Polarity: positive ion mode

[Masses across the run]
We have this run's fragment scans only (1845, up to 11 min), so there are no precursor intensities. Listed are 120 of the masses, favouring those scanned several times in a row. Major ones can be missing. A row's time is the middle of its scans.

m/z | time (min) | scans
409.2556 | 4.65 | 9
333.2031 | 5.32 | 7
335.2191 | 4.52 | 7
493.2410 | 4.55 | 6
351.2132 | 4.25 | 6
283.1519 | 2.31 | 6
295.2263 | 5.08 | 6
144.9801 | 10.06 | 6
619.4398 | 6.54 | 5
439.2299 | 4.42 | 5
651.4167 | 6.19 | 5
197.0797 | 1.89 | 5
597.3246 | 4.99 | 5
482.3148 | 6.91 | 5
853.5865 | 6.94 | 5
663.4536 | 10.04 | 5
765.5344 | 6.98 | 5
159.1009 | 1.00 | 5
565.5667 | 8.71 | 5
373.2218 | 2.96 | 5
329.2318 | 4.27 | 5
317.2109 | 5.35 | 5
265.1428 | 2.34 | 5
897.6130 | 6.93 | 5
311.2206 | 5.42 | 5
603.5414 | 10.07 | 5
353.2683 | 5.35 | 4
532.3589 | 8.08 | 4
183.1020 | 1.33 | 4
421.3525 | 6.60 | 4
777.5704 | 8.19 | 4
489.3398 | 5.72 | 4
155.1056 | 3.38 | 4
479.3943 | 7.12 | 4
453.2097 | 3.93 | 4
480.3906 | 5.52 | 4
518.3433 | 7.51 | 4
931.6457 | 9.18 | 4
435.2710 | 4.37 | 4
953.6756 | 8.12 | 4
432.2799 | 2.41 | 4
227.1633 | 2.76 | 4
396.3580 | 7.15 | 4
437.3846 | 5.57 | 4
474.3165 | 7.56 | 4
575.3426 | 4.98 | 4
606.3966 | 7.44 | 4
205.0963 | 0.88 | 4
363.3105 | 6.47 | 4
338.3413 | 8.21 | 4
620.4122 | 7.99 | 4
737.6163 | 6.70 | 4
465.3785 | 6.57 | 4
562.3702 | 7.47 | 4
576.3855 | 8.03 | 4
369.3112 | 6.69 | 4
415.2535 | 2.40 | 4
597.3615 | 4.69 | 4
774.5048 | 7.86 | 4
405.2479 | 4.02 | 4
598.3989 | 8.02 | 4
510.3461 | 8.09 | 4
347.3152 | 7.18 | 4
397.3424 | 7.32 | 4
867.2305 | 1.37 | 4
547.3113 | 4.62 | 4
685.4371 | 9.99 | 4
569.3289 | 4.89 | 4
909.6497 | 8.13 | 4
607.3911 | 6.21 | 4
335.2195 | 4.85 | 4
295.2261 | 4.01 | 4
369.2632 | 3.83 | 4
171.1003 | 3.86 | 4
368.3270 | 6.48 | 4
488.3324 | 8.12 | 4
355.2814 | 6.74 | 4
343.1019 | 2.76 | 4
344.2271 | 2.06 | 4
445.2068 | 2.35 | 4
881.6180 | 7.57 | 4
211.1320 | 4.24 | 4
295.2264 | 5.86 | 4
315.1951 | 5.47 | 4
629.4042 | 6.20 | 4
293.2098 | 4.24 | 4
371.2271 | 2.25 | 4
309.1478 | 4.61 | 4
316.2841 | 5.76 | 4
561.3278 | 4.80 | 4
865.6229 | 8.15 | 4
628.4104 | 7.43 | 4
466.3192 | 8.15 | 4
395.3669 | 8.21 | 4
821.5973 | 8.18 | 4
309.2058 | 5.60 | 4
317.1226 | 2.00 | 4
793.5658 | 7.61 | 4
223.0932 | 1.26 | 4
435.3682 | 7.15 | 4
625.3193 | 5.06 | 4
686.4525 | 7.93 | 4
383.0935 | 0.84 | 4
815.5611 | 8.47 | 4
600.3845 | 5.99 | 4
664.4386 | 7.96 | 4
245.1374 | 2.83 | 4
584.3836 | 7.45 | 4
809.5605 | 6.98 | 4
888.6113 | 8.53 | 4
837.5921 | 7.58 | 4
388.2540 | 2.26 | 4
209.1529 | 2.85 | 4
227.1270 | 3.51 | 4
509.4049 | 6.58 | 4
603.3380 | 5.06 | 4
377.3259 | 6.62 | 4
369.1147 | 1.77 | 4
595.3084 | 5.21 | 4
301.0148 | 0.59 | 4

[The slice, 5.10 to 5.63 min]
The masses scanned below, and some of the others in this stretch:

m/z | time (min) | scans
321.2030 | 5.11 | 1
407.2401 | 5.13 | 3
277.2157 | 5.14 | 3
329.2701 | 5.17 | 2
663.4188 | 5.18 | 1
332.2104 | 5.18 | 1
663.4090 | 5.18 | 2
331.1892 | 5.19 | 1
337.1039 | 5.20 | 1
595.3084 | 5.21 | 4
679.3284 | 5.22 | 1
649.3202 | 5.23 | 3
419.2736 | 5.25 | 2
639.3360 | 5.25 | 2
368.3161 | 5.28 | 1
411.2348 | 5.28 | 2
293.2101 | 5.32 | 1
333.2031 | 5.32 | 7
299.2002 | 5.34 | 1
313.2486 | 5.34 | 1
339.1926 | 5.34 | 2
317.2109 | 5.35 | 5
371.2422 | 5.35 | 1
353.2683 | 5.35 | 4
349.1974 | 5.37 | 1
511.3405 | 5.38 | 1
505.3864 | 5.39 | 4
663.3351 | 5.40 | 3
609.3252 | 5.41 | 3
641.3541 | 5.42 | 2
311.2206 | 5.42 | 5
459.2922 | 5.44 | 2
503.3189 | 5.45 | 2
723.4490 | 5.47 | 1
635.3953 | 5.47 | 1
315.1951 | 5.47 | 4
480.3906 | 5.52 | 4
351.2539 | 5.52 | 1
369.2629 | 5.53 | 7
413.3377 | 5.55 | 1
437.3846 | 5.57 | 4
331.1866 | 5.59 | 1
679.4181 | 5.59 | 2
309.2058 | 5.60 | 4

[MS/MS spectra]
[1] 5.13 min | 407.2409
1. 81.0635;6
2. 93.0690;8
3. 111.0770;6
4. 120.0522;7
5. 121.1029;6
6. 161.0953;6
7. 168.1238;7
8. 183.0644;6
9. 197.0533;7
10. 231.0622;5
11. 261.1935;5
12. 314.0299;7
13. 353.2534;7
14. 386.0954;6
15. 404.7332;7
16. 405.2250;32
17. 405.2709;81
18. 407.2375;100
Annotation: Small ions: 168.1238 C7H14N5+, 93.0690 C7H9+.

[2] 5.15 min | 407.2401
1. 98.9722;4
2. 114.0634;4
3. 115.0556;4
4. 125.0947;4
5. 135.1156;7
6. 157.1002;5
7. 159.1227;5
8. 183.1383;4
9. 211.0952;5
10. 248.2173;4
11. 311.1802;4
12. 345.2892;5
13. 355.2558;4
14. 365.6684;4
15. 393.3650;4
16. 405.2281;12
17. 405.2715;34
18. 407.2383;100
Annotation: Small ions: 159.1227 C6H15N4O+, 157.1002 C12H13+, 135.1156 C10H15+.

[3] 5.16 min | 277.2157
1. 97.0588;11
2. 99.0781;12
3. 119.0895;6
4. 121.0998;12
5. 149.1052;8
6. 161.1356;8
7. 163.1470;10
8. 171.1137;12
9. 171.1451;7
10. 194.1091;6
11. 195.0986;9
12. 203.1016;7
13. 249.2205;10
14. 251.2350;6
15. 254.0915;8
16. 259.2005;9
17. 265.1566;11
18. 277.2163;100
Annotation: Ion formula C18H29O2+; adduct and structure open.

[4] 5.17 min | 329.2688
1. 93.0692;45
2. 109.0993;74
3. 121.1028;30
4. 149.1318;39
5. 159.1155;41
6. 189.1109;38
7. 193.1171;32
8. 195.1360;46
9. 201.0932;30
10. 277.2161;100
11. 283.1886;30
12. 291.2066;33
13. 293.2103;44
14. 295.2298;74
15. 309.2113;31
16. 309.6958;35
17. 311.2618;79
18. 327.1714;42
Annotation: Ion formula C19H37O4+; adduct and structure open. Some main peaks are unassigned, so the spectrum may be mixed.

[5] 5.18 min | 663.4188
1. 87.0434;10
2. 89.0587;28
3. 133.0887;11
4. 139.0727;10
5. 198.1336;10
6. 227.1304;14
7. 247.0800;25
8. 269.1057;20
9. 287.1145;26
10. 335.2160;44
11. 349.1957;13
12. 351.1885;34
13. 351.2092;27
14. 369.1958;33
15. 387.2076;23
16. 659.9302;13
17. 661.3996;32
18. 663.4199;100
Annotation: Small ions: 89.0587 C4H9O2+, 87.0434 C4H7O2+.

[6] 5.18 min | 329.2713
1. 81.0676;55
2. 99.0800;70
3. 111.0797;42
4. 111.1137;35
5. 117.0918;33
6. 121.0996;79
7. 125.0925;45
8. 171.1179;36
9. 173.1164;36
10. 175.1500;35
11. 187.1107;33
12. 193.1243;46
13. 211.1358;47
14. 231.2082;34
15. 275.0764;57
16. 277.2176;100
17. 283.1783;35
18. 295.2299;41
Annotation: Small ions: 99.0800 C6H11O+.

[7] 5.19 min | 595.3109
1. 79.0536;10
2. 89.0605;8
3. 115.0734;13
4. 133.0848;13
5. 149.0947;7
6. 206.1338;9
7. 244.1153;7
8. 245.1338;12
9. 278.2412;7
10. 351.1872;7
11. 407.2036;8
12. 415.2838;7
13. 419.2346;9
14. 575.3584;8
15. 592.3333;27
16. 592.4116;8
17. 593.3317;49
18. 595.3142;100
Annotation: Small ions: 79.0536 C6H7+.

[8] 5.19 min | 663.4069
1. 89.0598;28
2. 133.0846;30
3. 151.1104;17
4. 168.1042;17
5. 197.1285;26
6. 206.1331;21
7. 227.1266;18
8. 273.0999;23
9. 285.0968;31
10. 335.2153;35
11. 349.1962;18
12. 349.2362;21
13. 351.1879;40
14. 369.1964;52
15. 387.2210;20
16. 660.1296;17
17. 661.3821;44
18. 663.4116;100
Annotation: Small ions: 89.0598 C4H9O2+.

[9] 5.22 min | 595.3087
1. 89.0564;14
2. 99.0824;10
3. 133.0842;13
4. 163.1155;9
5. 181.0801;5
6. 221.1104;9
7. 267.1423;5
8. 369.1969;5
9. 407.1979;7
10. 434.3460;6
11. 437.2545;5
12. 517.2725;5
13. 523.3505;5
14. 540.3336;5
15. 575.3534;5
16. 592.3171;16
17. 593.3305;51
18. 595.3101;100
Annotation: Tentative composition C30H44N4NaO7+. This ion alone may not settle the call.

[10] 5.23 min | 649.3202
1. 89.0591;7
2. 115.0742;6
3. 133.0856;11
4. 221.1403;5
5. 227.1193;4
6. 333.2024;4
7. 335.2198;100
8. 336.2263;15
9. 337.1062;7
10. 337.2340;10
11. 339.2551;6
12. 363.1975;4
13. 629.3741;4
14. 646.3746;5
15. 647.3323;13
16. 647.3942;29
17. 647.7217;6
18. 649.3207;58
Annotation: Small ions: 133.0856 C6H13O3+, 89.0591 C4H9O2+.

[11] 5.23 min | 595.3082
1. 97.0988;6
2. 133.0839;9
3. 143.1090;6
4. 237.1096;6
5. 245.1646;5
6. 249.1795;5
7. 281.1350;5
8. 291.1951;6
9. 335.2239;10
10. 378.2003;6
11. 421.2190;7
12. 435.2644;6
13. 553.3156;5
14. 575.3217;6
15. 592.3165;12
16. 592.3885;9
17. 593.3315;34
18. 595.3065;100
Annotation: Tentative composition C30H44N4NaO7+. This ion alone may not settle the call.
Peak formulas, by exact mass: 595.3065 = precursor; 435.2644 = C27H35N2O3+; 378.2003 = C19H28N3O5+; 335.2239 = C23H29NO+•; 291.1951 = C18H27O3+; 249.1795 = C11H25N2O4+; 245.1646 = C15H21N2O+

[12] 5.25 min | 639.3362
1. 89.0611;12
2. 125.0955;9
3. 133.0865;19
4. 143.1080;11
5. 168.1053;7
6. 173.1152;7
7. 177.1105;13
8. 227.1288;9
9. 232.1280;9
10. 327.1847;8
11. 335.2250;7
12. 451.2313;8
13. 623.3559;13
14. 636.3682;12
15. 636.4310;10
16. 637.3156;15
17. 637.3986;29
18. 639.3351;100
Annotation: Tentative composition C31H52NaO12+. A better scan would help confirm this.

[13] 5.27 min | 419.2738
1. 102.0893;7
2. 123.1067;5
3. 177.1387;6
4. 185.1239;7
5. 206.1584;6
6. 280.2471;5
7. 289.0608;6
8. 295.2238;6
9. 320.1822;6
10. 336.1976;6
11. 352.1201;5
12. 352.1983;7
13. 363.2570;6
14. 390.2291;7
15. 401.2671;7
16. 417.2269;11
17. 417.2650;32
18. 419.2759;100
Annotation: No confident match or formula.

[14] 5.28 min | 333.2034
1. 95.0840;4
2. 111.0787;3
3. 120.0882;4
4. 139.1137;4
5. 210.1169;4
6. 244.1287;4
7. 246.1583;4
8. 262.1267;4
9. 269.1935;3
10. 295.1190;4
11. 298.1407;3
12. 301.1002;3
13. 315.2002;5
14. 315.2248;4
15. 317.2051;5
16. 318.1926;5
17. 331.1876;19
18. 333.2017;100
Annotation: Ion formula C18H30NaO4+; adduct and structure open. This ion alone may not settle the call.

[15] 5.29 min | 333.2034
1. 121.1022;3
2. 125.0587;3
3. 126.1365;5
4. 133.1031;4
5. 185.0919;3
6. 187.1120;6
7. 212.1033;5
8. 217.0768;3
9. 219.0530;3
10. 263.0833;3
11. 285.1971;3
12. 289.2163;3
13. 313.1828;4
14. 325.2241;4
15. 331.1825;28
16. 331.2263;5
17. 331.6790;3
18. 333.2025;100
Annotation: Ion formula C18H30NaO4+; adduct and structure open. This ion alone may not settle the call.

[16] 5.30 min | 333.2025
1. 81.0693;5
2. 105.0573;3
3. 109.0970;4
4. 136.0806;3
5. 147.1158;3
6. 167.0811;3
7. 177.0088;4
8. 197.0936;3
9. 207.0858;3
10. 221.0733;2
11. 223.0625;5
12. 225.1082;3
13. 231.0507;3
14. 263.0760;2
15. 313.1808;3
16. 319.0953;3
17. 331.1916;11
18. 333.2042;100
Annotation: Small ions: 147.1158 C11H15+, 81.0693 C6H9+.

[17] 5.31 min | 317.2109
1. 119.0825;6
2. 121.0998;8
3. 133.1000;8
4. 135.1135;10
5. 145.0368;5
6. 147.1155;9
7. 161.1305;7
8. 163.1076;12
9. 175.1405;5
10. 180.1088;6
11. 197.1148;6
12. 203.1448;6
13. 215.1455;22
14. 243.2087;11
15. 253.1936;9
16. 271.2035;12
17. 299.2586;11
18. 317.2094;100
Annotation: C20H29O3+; most likely C20H28O3 as [M+H]+. No structure assigned.

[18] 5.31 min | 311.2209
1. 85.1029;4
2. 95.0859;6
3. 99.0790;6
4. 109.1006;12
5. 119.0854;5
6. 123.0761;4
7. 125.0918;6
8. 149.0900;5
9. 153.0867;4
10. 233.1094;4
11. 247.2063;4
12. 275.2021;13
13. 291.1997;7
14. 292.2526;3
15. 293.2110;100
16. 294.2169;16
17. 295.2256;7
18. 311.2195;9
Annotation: C18H31O4+; most likely C18H30O4 as [M+H]+. No structure assigned.
Peak formulas, by exact mass: 311.2195 = precursor; 293.2110 = C18H29O3+ (H2O lost); 119.0854 = C9H11+; 109.1006 = C8H13+; 99.0790 = C6H11O+; 95.0859 = C7H11+

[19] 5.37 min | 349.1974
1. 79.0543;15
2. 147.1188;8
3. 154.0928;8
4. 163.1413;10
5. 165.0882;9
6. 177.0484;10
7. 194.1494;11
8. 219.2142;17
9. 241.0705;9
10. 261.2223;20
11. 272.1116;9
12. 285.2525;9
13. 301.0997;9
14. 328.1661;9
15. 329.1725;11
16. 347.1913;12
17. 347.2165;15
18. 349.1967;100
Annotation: Small ions: 79.0543 C6H7+.

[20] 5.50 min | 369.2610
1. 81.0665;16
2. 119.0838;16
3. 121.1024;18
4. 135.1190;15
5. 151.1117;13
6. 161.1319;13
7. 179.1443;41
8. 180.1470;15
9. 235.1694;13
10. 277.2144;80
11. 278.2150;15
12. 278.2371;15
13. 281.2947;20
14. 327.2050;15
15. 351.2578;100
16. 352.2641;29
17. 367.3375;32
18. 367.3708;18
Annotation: Small ions: 161.1319 C12H17+, 151.1117 C10H15O+.

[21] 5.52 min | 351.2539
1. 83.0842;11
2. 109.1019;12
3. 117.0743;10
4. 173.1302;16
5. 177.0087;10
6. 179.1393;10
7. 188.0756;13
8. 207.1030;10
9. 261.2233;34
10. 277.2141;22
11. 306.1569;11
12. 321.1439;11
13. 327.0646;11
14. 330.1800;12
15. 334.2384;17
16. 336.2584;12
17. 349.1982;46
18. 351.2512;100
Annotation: Tentative composition C21H35O4+. A better scan would help confirm this.

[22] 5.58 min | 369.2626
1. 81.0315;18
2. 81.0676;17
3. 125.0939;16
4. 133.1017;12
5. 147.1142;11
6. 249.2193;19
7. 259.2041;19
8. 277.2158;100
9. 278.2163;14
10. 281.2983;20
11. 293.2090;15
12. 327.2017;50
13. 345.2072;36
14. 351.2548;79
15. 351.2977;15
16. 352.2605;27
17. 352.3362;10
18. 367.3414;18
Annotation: C21H37O5+; most likely C21H36O5 as [M+H]+. No structure assigned.

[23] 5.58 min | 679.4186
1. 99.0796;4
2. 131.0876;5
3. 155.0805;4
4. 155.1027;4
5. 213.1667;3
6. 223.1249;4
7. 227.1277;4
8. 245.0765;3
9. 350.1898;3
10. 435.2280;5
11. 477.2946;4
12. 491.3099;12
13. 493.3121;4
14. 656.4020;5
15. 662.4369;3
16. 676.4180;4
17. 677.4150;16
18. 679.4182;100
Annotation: Tentative composition C39H60NaO8+. A better scan would help confirm this.

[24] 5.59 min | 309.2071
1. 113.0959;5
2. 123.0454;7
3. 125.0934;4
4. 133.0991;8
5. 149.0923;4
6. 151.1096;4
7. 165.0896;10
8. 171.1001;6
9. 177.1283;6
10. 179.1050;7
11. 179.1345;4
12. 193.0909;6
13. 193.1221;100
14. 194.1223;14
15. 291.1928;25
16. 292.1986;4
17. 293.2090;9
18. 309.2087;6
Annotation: Tentatively the lipid FA 18:4;O2 (C18H28O4, [M+H]+).
Peak formulas, by exact mass: 291.1928 = C18H27O3+ (H2O lost); 193.1221 = C12H17O2+; 179.1050 = C11H15O2+; 171.1001 = C9H15O3+; 165.0896 = C10H13O2+; 113.0959 = C7H13O+

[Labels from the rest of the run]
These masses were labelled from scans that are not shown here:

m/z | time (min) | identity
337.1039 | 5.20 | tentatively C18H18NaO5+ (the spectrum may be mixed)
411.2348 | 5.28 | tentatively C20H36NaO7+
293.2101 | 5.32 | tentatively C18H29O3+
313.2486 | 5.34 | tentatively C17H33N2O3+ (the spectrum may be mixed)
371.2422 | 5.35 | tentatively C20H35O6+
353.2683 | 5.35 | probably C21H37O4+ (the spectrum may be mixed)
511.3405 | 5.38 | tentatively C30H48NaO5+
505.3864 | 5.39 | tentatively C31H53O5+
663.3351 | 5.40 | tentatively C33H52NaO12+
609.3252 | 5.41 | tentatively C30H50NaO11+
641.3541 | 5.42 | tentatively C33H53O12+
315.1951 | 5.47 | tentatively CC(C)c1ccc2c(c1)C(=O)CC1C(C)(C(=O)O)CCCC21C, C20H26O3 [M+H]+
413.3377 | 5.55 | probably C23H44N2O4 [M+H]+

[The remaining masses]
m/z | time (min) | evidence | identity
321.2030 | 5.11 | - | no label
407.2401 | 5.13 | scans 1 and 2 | no label
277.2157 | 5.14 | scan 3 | probably C18H29O2+
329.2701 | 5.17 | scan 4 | probably C19H37O4+ (the spectrum may be mixed)
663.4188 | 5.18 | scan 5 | no label
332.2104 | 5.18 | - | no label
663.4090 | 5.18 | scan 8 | no label
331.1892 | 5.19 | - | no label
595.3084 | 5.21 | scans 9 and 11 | tentatively C30H44N4NaO7+
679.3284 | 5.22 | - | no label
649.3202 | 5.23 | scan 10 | no label
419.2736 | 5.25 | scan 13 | no label
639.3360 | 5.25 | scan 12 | tentatively C31H52NaO12+
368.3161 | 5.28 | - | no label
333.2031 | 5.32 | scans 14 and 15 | probably C18H30NaO4+
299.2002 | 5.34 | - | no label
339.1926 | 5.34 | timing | probably [M+Na]+ of the molecule that gives 317.2109 (C20H28O3)
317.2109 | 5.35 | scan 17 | probably C20H28O3 [M+H]+
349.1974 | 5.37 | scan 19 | no label
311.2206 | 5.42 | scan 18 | probably C18H30O4 [M+H]+
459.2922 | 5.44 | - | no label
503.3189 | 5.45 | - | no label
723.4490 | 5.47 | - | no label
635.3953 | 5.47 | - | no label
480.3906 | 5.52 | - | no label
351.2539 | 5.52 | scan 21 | tentatively C21H35O4+
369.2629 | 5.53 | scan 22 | probably C21H36O5 [M+H]+
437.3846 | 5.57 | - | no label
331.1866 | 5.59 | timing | probably [M+Na]+ of the molecule that gives 309.2058 (tentatively FA 18:4;O2)
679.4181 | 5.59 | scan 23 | tentatively C39H60NaO8+
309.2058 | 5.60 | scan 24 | tentatively FA 18:4;O2, C18H28O4 [M+H]+

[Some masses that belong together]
- At 5.35 min, 2 masses probably come from one molecule, C20H28O3: 317.2109 [M+H]+ and 339.1926 [M+Na]+.
- At 5.60 min, 2 masses probably come from one molecule, tentatively FA 18:4;O2 (C18H28O4): 309.2058 [M+H]+ and 331.1866 [M+Na]+.